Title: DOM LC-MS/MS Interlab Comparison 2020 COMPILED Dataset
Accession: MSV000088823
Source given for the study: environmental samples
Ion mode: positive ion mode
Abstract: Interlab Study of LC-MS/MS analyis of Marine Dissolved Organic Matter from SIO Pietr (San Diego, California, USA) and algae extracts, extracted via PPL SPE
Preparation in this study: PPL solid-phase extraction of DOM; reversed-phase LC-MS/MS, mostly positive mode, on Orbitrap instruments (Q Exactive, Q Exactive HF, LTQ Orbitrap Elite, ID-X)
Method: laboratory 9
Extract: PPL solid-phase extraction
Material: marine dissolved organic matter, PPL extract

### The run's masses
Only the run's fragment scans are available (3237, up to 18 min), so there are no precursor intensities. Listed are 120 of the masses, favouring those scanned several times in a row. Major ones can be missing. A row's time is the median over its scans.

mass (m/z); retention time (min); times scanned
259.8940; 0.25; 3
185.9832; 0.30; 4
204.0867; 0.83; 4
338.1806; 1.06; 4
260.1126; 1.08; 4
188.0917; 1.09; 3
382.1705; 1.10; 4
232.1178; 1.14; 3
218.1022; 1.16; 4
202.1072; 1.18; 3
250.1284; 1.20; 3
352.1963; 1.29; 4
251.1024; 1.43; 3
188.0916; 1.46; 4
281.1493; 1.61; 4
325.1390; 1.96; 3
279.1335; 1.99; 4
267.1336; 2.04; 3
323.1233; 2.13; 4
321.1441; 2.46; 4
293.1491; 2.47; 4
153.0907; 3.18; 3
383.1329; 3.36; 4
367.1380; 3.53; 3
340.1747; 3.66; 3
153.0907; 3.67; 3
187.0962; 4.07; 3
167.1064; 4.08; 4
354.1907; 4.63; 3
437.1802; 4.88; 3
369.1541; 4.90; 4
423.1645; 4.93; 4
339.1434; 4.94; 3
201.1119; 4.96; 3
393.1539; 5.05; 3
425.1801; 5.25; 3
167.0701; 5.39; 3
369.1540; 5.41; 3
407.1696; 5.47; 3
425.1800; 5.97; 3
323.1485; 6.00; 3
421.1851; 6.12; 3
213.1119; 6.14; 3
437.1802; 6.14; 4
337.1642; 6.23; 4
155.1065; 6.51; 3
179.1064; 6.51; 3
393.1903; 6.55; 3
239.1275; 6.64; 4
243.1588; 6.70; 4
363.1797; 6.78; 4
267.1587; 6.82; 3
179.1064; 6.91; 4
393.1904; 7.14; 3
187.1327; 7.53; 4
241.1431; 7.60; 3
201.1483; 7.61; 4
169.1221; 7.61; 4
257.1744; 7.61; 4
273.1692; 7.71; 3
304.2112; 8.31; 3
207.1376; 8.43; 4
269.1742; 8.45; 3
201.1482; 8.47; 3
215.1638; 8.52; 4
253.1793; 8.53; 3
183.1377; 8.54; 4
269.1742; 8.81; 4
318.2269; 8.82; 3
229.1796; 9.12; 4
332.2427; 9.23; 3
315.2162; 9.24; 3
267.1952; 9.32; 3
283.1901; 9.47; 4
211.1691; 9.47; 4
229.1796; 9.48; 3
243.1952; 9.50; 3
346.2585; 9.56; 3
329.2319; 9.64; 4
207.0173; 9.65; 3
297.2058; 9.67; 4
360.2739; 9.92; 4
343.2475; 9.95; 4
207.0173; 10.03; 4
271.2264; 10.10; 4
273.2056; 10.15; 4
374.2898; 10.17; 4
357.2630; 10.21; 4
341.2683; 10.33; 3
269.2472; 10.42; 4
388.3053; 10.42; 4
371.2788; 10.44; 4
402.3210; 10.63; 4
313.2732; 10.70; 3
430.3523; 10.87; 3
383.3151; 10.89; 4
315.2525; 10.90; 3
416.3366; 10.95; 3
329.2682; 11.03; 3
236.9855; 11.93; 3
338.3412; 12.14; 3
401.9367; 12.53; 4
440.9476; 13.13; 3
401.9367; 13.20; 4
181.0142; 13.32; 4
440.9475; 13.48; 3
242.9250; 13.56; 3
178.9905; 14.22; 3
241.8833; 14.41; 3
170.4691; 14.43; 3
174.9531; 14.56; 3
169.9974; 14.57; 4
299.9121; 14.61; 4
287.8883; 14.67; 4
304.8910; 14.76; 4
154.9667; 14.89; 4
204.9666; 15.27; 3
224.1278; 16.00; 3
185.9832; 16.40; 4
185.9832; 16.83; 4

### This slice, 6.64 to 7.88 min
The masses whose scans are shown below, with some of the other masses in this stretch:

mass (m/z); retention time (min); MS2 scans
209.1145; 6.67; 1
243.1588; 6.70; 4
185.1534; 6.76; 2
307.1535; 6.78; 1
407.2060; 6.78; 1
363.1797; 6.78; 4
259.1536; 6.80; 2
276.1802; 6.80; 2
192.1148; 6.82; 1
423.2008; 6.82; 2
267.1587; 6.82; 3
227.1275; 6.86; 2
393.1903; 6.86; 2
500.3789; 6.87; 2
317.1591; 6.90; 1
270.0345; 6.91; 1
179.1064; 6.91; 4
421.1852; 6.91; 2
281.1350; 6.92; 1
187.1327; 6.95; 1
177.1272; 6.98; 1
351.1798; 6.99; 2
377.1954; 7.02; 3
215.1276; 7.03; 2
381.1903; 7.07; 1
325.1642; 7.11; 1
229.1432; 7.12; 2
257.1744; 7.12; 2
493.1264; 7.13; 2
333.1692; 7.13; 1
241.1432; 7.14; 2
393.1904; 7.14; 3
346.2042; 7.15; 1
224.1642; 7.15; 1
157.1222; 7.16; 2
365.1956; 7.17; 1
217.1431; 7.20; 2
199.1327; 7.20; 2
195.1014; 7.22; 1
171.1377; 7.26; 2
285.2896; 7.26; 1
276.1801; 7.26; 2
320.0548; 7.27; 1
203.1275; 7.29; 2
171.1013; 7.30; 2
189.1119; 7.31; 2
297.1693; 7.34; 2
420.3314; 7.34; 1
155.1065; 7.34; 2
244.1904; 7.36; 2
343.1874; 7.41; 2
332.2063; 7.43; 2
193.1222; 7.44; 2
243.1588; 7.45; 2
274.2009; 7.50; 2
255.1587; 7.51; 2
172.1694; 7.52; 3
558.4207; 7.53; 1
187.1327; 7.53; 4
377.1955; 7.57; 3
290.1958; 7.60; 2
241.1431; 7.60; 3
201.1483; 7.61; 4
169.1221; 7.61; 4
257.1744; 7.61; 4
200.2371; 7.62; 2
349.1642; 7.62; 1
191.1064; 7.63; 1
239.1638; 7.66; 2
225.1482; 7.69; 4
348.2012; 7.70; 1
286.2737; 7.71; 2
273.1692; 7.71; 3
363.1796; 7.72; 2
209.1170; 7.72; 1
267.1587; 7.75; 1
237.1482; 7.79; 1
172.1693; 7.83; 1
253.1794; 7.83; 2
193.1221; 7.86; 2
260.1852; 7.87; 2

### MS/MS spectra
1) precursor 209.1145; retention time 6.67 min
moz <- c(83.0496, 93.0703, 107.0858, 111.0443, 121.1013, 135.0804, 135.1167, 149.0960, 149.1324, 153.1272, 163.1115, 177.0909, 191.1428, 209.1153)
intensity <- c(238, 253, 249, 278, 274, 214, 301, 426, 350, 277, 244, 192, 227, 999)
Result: C10H18NaO3+; most likely C10H18O3 as [M+Na]+. No structure assigned. This scan alone may not settle the call.
Assigned peaks:
83.0496 C5H7O+
93.0703 C7H9+
107.0858 C8H11+
111.0443 C6H7O2+
121.1013 C9H13+
135.0804 C9H11O+
135.1167 C10H15+
149.0960 C10H13O+
209.1153 precursor

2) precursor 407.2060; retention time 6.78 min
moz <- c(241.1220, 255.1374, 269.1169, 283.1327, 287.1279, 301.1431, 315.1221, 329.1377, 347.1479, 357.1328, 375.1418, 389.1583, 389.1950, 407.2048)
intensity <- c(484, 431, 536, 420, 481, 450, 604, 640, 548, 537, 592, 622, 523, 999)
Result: C22H31O7+; most likely C22H30O7 as [M+H]+. No structure assigned.

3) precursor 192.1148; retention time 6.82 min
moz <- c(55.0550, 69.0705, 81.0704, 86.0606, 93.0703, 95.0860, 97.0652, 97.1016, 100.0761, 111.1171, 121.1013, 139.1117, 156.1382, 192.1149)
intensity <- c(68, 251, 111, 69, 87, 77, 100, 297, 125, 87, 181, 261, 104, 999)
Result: Precursor loses HCl to 156.1382. Small ions: 156.1382 C9H18NO+, 139.1117 C9H15O+, 121.1013 C9H13+, 111.1171 C8H15+, 100.0761 C5H10NO+, 97.1016 C7H13+, 97.0652 C6H9O+, 95.0860 C7H11+, 93.0703 C7H9+, 86.0606 C4H8NO+, 81.0704 C6H9+. No confident formula. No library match.

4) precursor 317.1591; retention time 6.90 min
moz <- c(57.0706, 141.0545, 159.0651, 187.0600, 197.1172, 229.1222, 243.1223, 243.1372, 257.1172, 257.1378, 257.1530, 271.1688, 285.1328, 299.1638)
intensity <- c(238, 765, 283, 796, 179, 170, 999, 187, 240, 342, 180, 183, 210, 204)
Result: C15H25O7+; most likely C15H24O7 as [M+H]+. No structure assigned.
Assigned peaks:
57.0706 C4H9+
141.0545 C7H9O3+
159.0651 C7H11O4+
187.0600 C8H11O5+
197.1172 C11H17O3+
243.1223 C12H19O5+ (loss of C3H6O2)

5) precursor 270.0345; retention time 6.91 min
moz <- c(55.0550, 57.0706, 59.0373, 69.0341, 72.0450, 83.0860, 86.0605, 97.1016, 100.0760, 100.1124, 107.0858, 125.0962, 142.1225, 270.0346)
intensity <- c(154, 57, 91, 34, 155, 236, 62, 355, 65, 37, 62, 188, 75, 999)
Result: Tentative formulas, best first: C12H13ClNO2S+, score 0.58; C11H13NO3PS+, score 0.10. If right, neutral C12H12ClNO2S, [M+H]+. If C12H13ClNO2S+: assigned product ions: 107.0858 C8H11+, 100.0760 C5H10NO+, 86.0605 C4H8NO+, 83.0860 C6H11+, 72.0450 C3H6NO+, 69.0341 C4H5O+, 57.0706 C4H9+, 55.0550 C4H7+. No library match.

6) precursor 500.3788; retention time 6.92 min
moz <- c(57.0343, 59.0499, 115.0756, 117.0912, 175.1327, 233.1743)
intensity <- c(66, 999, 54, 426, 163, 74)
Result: [M+NH4]+ of C24H50O9, probably PPG (8), CC(O)COC(C)COC(C)COC(C)COC(C)COC(C)COC(C)COC(C)CO. Likely class: Organooxygen compounds.
Structure candidates for C24H50O9 [M+NH4]+, most likely first:
PPG (8), CC(O)COC(C)COC(C)COC(C)COC(C)COC(C)COC(C)COC(C)CO 0.70
CC(O)COC(C)COC(C)COC(C)COCC(C)OCC(C)OCC(C)OCC(C)O 0.06
something else 0.24
Assigned peaks:
57.0343 C3H5O+
59.0499 C3H7O+
115.0756 C6H11O2+
117.0912 C6H13O2+
175.1327 C9H19O3+
233.1743 C12H25O4+

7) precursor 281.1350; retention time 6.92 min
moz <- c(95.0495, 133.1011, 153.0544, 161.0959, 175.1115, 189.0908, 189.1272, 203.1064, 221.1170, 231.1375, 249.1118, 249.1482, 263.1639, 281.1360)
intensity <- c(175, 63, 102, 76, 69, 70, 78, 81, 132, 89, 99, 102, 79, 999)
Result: Best ion formula, uncertain: C13H22NaO5+. Another ion of the same compound would help confirm this.
Assigned peaks:
95.0495 C6H7O+
133.1011 C10H13+
153.0544 C8H9O3+
161.0959 C11H13O+
175.1115 C12H15O+
189.0908 C12H13O2+
189.1272 C13H17O+
203.1064 C13H15O2+
221.1170 C13H17O3+
281.1360 precursor

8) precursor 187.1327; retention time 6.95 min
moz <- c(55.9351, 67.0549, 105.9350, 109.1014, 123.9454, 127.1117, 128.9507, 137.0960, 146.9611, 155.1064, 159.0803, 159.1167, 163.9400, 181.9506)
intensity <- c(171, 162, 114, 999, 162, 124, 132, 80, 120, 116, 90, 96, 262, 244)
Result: C10H19O3+; most likely C10H18O3 as [M+H]+. No structure assigned.
Assigned peaks:
67.0549 C5H7+
109.1014 C8H13+ (loss of C2H6O3)
127.1117 C8H15O+ (loss of C2H4O2)
137.0960 C9H13O+
155.1064 C9H15O2+ (loss of CH4O)

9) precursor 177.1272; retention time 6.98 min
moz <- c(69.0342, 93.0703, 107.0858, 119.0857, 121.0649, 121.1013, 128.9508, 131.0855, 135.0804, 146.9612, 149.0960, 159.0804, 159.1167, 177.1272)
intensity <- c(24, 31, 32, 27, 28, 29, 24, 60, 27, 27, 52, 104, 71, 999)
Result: Composition C12H17O+; not identified further.
Assigned peaks:
69.0342 C4H5O+
93.0703 C7H9+ (loss of C5H8O)
107.0858 C8H11+ (loss of C4H6O)
119.0857 C9H11+ (loss of C3H6O)
121.0649 C8H9O+ (loss of C4H8)
121.1013 C9H13+ (loss of C3H4O)
131.0855 C10H11+ (loss of C2H6O)
135.0804 C9H11O+ (loss of C3H6)
149.0960 C10H13O+ (loss of C2H4)
159.1167 C12H15+ (loss of H2O)
177.1272 precursor

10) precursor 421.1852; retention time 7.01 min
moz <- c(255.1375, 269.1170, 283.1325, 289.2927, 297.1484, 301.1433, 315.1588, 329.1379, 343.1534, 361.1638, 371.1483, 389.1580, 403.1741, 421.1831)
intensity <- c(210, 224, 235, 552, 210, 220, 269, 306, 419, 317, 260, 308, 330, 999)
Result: No confident formula. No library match.

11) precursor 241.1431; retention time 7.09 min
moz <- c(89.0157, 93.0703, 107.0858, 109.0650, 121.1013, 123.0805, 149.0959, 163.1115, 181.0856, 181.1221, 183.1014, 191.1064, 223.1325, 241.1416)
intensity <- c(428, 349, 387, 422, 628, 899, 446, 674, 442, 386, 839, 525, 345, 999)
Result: Precursor loses H2O to 223.1325, C2H4O2 to 181.1221. Small ions: 149.0959 C10H13O+, 123.0805 C8H11O+, 121.1013 C9H13+, 109.0650 C7H9O+, 107.0858 C8H11+, 93.0703 C7H9+. No confident formula. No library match.

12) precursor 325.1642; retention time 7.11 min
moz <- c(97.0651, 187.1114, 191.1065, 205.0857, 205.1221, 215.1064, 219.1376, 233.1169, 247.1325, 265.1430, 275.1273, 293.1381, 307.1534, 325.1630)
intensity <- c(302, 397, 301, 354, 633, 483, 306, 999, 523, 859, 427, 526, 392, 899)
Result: Precursor loses H2O to 307.1534, CH4O to 293.1381, C2H4O2 to 265.1430. Small ions: 97.0651 C6H9O+. No confident formula. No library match.

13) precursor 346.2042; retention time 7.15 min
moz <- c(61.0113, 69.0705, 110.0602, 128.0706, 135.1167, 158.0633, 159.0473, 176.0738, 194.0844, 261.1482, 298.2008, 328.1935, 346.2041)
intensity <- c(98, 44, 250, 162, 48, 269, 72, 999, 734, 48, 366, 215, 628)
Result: Best ion formula, uncertain: C17H32NO4S+.
Assigned peaks:
61.0113 C2H5S+
69.0705 C5H9+
110.0602 C6H8NO+
128.0706 C6H10NO2+
135.1167 C10H15+
158.0633 C7H12NOS+
159.0473 C7H11O2S+
176.0738 C7H14NO2S+
194.0844 C7H16NO3S+
346.2041 precursor

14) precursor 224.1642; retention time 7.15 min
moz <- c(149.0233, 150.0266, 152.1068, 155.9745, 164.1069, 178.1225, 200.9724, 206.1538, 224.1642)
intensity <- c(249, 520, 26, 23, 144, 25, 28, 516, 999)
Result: Composition C13H22NO2+; not identified further.

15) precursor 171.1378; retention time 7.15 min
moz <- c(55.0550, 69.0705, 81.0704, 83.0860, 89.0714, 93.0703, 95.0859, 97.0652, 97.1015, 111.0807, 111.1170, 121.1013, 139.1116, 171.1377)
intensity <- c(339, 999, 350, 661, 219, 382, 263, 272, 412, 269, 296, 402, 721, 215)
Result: Tentatively the lipid FA 9:1 methyl ester (C10H18O2, [M+H]+).
Assigned peaks:
55.0550 C4H7+
69.0705 C5H9+
81.0704 C6H9+ (loss of C4H10O2)
83.0860 C6H11+ (loss of C4H8O2)
93.0703 C7H9+
95.0859 C7H11+ (loss of C3H8O2)
97.0652 C6H9O+ (loss of C4H10O)
97.1015 C7H13+ (loss of C3H6O2)
111.0807 C7H11O+ (loss of C3H8O)
111.1170 C8H15+ (loss of C2H4O2)
121.1013 C9H13+
139.1116 C9H15O+ (loss of CH4O)
171.1377 precursor

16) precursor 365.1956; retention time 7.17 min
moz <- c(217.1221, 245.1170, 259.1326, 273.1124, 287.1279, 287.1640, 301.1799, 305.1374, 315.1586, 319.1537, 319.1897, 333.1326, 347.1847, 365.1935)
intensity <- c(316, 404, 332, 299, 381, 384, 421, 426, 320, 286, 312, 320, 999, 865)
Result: Precursor loses C2H6O to 319.1537, CH2O2 + H2O to 301.1799. No confident formula. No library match.

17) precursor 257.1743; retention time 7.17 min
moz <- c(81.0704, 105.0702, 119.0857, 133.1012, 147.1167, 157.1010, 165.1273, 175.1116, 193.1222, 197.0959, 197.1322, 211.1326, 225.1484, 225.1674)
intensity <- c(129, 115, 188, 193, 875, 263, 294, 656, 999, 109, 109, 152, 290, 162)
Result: C14H25O4+; most likely C14H24O4 as [M+H]+. No structure assigned.
Assigned peaks:
81.0704 C6H9+
105.0702 C8H9+
119.0857 C9H11+
133.1012 C10H13+
147.1167 C11H15+
157.1010 C12H13+
165.1273 C11H17O+ (loss of C3H8O3)
175.1116 C12H15O+
193.1222 C12H17O2+
211.1326 C12H19O3+ (loss of C2H6O)
225.1484 C13H21O3+ (loss of CH4O)

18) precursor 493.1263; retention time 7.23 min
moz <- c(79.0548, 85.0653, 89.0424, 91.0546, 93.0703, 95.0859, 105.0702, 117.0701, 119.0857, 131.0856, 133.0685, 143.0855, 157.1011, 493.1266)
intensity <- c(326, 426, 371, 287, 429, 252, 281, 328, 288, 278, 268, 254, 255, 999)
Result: Small ions: 157.1011 C12H13+, 143.0855 C11H11+, 131.0856 C10H11+, 119.0857 C9H11+, 117.0701 C9H9+, 105.0702 C8H9+, 95.0859 C7H11+, 93.0703 C7H9+, 91.0546 C7H7+, 85.0653 C5H9O+, 79.0548 C6H7+. Possible markers: 91.0546 (benzyl or tropylium). Tentative formulas, best first: C22H25N2O9S+, score 0.11. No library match.

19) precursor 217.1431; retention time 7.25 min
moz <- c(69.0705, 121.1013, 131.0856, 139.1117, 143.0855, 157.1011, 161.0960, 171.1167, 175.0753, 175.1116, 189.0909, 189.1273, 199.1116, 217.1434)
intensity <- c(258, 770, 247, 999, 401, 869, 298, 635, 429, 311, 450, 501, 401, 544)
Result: C11H21O4+; most likely C11H20O4 as [M+H]+. No structure assigned.

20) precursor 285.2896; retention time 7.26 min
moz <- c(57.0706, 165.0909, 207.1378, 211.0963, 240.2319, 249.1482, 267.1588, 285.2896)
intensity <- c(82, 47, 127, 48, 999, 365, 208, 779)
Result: [M+H]+ of C17H36N2O; a weak lead is N-[3-(Dimethylamino)propyl]dodecanamide, CCCCCCCCCCCC(=O)NCCCN(C)C or something close to it.
Assigned peaks:
57.0706 C4H9+
240.2319 C15H30NO+ (loss of C2H7N)
285.2896 precursor

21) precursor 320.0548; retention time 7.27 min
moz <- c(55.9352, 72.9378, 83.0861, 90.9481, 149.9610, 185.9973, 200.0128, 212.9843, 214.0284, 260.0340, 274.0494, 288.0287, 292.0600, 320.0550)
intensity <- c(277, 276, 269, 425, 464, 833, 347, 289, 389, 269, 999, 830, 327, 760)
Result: Likely iron adduct ion: FeC11H20O7+.

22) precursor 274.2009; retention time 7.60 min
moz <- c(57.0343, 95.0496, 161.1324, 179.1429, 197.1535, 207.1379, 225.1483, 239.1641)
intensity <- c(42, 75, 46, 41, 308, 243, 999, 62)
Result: Composition C14H28NO4+; not identified further.
Assigned peaks:
57.0343 C3H5O+
95.0496 C6H7O+
161.1324 C12H17+
179.1429 C12H19O+
197.1535 C12H21O2+ (loss of C2H7NO2)
207.1379 C13H19O2+
225.1483 C13H21O3+
239.1641 C14H23O3+ (loss of H2O + NH3)

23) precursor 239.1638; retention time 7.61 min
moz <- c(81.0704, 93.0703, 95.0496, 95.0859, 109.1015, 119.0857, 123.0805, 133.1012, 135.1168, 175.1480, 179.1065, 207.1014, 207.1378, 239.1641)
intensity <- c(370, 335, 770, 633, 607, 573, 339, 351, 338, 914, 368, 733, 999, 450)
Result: C14H23O3+; most likely C14H22O3 as [M+H]+. No structure assigned.
Assigned peaks:
81.0704 C6H9+
93.0703 C7H9+
95.0496 C6H7O+
95.0859 C7H11+
109.1015 C8H13+
119.0857 C9H11+
123.0805 C8H11O+
133.1012 C10H13+
135.1168 C10H15+
175.1480 C13H19+ (loss of CH2O2 + H2O)
179.1065 C11H15O2+ (loss of C3H8O)
207.1378 C13H19O2+ (loss of CH4O)
239.1641 precursor

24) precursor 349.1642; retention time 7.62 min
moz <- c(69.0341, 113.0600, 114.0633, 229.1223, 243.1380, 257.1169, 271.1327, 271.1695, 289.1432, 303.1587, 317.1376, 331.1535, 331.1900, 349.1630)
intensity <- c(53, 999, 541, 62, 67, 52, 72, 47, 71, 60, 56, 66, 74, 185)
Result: Composition C19H25O6+; not identified further.
Assigned peaks:
69.0341 C4H5O+
113.0600 C6H9O2+
229.1223 C15H17O2+
243.1380 C16H19O2+
257.1169 C16H17O3+ (loss of C3H8O3)
271.1327 C17H19O3+ (loss of C2H6O3)
271.1695 C18H23O2+ (loss of CH2O4)
289.1432 C17H21O4+ (loss of C2H4O2)
303.1587 C18H23O4+ (loss of CH2O2)
349.1630 precursor

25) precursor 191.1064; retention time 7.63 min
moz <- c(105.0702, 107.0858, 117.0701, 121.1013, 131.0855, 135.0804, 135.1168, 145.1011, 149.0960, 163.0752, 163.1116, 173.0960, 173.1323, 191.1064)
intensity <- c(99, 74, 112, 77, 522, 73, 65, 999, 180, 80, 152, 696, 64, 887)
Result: Composition C12H15O2+; not identified further.
Assigned peaks:
105.0702 C8H9+ (loss of C4H6O2)
107.0858 C8H11+ (loss of C4H4O2)
117.0701 C9H9+ (loss of C3H6O2)
121.1013 C9H13+ (loss of C3H2O2)
131.0855 C10H11+ (loss of C2H4O2)
135.0804 C9H11O+ (loss of C3H4O)
135.1168 C10H15+ (loss of C2O2)
145.1011 C11H13+ (loss of CH2O2)
149.0960 C10H13O+ (loss of C2H2O)
163.0752 C10H11O2+ (loss of C2H4)
163.1116 C11H15O+ (loss of CO)
173.0960 C12H13O+ (loss of H2O)
191.1064 precursor

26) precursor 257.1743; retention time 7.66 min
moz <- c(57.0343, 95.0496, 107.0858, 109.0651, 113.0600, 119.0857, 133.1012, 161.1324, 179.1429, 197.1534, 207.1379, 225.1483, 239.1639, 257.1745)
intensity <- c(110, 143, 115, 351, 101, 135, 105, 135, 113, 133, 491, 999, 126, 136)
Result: C14H25O4+; most likely C14H24O4 as [M+H]+. No structure assigned.
Assigned peaks:
57.0343 C3H5O+
95.0496 C6H7O+
107.0858 C8H11+
109.0651 C7H9O+
113.0600 C6H9O2+
119.0857 C9H11+
133.1012 C10H13+
161.1324 C12H17+
179.1429 C12H19O+ (loss of C2H6O3)
197.1534 C12H21O2+ (loss of C2H4O2)
207.1379 C13H19O2+
225.1483 C13H21O3+ (loss of CH4O)
239.1639 C14H23O3+ (loss of H2O)
257.1745 precursor

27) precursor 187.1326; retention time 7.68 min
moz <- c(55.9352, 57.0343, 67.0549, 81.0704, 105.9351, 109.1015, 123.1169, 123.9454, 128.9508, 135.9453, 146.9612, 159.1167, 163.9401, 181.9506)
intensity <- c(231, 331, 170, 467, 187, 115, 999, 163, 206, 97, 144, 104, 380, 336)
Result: C10H19O3+; most likely C10H18O3 as [M+H]+. No structure assigned.
Structure candidates for C10H18O3 [M+H]+, most likely first:
Cyclobutyrol, CCC(C(=O)O)C1(O)CCCCC1 0.06
6-Hydroxy-3-isopropenyl-heptanoate, C=C(C)C(CCC(C)O)CC(=O)O 0.03
something else 0.91
Assigned peaks:
57.0343 C3H5O+
67.0549 C5H7+
81.0704 C6H9+
109.1015 C8H13+ (loss of C2H6O3)
123.1169 C9H15+ (loss of CH2O2 + H2O)

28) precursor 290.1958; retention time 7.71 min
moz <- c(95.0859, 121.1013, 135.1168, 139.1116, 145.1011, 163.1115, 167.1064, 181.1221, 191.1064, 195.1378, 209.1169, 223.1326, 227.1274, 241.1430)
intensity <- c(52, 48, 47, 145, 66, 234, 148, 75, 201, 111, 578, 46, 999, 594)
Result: C14H28NO5+; most likely C14H24O5 as [M+NH4]+. No structure assigned.
Assigned peaks:
95.0859 C7H11+
121.1013 C9H13+
135.1168 C10H15+
139.1116 C9H15O+
145.1011 C11H13+
163.1115 C11H15O+
181.1221 C11H17O2+
191.1064 C12H15O2+
195.1378 C12H19O2+
209.1169 C12H17O3+
223.1326 C13H19O3+
227.1274 C12H19O4+
241.1430 C13H21O4+

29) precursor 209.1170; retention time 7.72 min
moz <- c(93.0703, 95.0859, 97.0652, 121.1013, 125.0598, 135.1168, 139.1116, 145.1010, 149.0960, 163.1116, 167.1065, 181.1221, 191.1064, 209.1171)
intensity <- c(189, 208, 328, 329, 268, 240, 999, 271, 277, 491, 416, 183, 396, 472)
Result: Composition C12H17O3+; not identified further.
Assigned peaks:
93.0703 C7H9+
95.0859 C7H11+
97.0652 C6H9O+
121.1013 C9H13+ (loss of C3H4O3)
125.0598 C7H9O2+ (loss of C5H8O)
135.1168 C10H15+ (loss of C2H2O3)
139.1116 C9H15O+ (loss of C3H2O2)
145.1010 C11H13+ (loss of CH2O2 + H2O)
149.0960 C10H13O+ (loss of C2H4O2)
163.1116 C11H15O+ (loss of CH2O2)
167.1065 C10H15O2+ (loss of C2H2O)
181.1221 C11H17O2+ (loss of CO)
191.1064 C12H15O2+ (loss of H2O)
209.1171 precursor

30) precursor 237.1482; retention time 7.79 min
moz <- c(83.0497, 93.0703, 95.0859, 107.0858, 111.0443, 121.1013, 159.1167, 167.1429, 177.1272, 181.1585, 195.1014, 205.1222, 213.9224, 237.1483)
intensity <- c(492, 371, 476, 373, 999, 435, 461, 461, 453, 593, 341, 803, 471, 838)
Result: Composition C14H21O3+; not identified further.
Assigned peaks:
83.0497 C5H7O+
93.0703 C7H9+
95.0859 C7H11+
107.0858 C8H11+
111.0443 C6H7O2+
121.1013 C9H13+
159.1167 C12H15+ (loss of C2H6O3)
167.1429 C11H19O+ (loss of C3H2O2)
177.1272 C12H17O+ (loss of C2H4O2)
181.1585 C12H21O+ (loss of C2O2)
195.1014 C11H15O3+ (loss of C3H6)
205.1222 C13H17O2+ (loss of CH4O)
237.1483 precursor

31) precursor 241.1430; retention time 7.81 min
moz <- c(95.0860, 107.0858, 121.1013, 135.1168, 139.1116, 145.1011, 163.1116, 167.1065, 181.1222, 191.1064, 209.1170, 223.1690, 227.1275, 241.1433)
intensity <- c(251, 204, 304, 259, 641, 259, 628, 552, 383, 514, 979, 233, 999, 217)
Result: Composition C13H21O4+; not identified further.
Assigned peaks:
95.0860 C7H11+
107.0858 C8H11+
121.1013 C9H13+
135.1168 C10H15+
139.1116 C9H15O+
145.1011 C11H13+
163.1116 C11H15O+ (loss of C2H6O3)
167.1065 C10H15O2+ (loss of C3H6O2)
181.1222 C11H17O2+ (loss of C2H4O2)
191.1064 C12H15O2+
209.1170 C12H17O3+ (loss of CH4O)
227.1275 C12H19O4+ (loss of CH2)
241.1433 precursor

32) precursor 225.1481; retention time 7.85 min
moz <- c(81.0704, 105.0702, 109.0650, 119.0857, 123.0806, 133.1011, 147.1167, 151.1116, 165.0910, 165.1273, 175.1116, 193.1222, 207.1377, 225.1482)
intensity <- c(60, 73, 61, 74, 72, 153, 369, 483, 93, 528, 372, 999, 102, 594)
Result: Composition C13H21O3+; not identified further.
Assigned peaks:
81.0704 C6H9+
105.0702 C8H9+
109.0650 C7H9O+
119.0857 C9H11+
123.0806 C8H11O+
133.1011 C10H13+ (loss of C3H8O3)
147.1167 C11H15+ (loss of C2H6O3)
151.1116 C10H15O+ (loss of C3H6O2)
165.0910 C10H13O2+ (loss of C3H8O)
165.1273 C11H17O+ (loss of C2H4O2)
175.1116 C12H15O+
193.1222 C12H17O2+ (loss of CH4O)
207.1377 C13H19O2+ (loss of H2O)
225.1482 precursor

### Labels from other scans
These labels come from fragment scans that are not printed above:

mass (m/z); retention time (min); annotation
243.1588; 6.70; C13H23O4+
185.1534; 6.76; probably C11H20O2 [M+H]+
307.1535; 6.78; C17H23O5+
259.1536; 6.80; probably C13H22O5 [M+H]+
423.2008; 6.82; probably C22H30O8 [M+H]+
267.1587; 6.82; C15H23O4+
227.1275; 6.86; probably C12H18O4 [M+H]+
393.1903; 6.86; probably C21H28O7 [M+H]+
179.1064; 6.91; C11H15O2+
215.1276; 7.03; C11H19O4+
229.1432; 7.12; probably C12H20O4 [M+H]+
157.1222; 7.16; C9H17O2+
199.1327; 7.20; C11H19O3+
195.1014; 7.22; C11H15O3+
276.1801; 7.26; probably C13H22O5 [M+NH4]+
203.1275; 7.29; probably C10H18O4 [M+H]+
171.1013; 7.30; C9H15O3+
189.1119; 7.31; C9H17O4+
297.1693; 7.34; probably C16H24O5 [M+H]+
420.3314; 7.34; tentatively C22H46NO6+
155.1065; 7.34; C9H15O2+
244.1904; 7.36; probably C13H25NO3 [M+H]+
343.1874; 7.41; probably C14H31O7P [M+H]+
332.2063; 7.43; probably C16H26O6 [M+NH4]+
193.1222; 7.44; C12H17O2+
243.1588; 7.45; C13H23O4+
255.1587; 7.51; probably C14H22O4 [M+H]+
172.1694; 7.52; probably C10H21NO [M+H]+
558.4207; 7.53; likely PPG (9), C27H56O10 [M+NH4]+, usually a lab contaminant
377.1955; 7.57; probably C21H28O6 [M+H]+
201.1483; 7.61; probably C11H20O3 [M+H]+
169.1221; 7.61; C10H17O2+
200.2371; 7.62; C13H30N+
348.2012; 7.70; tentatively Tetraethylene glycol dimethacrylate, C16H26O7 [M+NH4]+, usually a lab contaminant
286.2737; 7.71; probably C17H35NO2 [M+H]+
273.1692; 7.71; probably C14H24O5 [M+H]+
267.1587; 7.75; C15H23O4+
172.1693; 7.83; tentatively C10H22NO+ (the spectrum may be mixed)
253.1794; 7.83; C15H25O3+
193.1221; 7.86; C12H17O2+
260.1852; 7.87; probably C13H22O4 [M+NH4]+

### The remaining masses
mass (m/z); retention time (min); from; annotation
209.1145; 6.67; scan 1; probably C10H18O3 [M+Na]+
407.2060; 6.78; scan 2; probably C22H30O7 [M+H]+
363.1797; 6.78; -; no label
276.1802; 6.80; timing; probably [M+NH4]+ of the molecule that gives 259.1536 (C13H22O5)
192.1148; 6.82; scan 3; no label
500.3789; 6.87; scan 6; likely PPG (8), C24H50O9 [M+NH4]+, usually a lab contaminant
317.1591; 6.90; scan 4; probably C15H24O7 [M+H]+
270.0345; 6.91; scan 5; no label
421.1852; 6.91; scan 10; no label
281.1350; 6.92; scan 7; tentatively C13H22NaO5+
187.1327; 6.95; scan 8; probably C10H18O3 [M+H]+
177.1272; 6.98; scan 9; C12H17O+
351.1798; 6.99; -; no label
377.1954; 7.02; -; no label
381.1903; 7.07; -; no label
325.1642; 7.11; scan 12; no label
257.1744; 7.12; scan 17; probably C14H24O4 [M+H]+
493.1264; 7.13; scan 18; no label
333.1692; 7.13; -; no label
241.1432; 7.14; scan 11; no label
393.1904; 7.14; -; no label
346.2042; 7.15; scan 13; tentatively C17H32NO4S+
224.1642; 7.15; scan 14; probably C13H22NO2+
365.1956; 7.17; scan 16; no label
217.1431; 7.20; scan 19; probably C11H20O4 [M+H]+
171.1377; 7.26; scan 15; tentatively FA 9:1 methyl ester, C10H18O2 [M+H]+
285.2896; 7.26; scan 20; tentatively N-[3-(Dimethylamino)propyl]dodecanamide or an isomer, C17H36N2O [M+H]+, usually a lab contaminant
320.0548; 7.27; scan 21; probably an iron adduct ion
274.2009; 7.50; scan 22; C14H28NO4+
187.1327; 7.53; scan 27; probably C10H18O3 [M+H]+
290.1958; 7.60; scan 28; probably C14H24O5 [M+NH4]+
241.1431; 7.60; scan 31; C13H21O4+
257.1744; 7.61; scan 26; probably C14H24O4 [M+H]+
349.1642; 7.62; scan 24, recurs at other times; C19H25O6+ (perhaps background, or a peak's tail)
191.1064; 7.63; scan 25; C12H15O2+
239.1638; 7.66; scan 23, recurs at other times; probably C14H22O3 [M+H]+ (perhaps background, or a peak's tail)
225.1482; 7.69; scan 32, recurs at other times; C13H21O3+ (perhaps background, or a peak's tail)
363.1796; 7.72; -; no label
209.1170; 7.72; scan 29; C12H17O3+
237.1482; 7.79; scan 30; C14H21O3+

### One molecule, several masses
- At 6.80 min, 2 masses probably come from one molecule, C13H22O5: 259.1536 [M+H]+ and 276.1802 [M+NH4]+.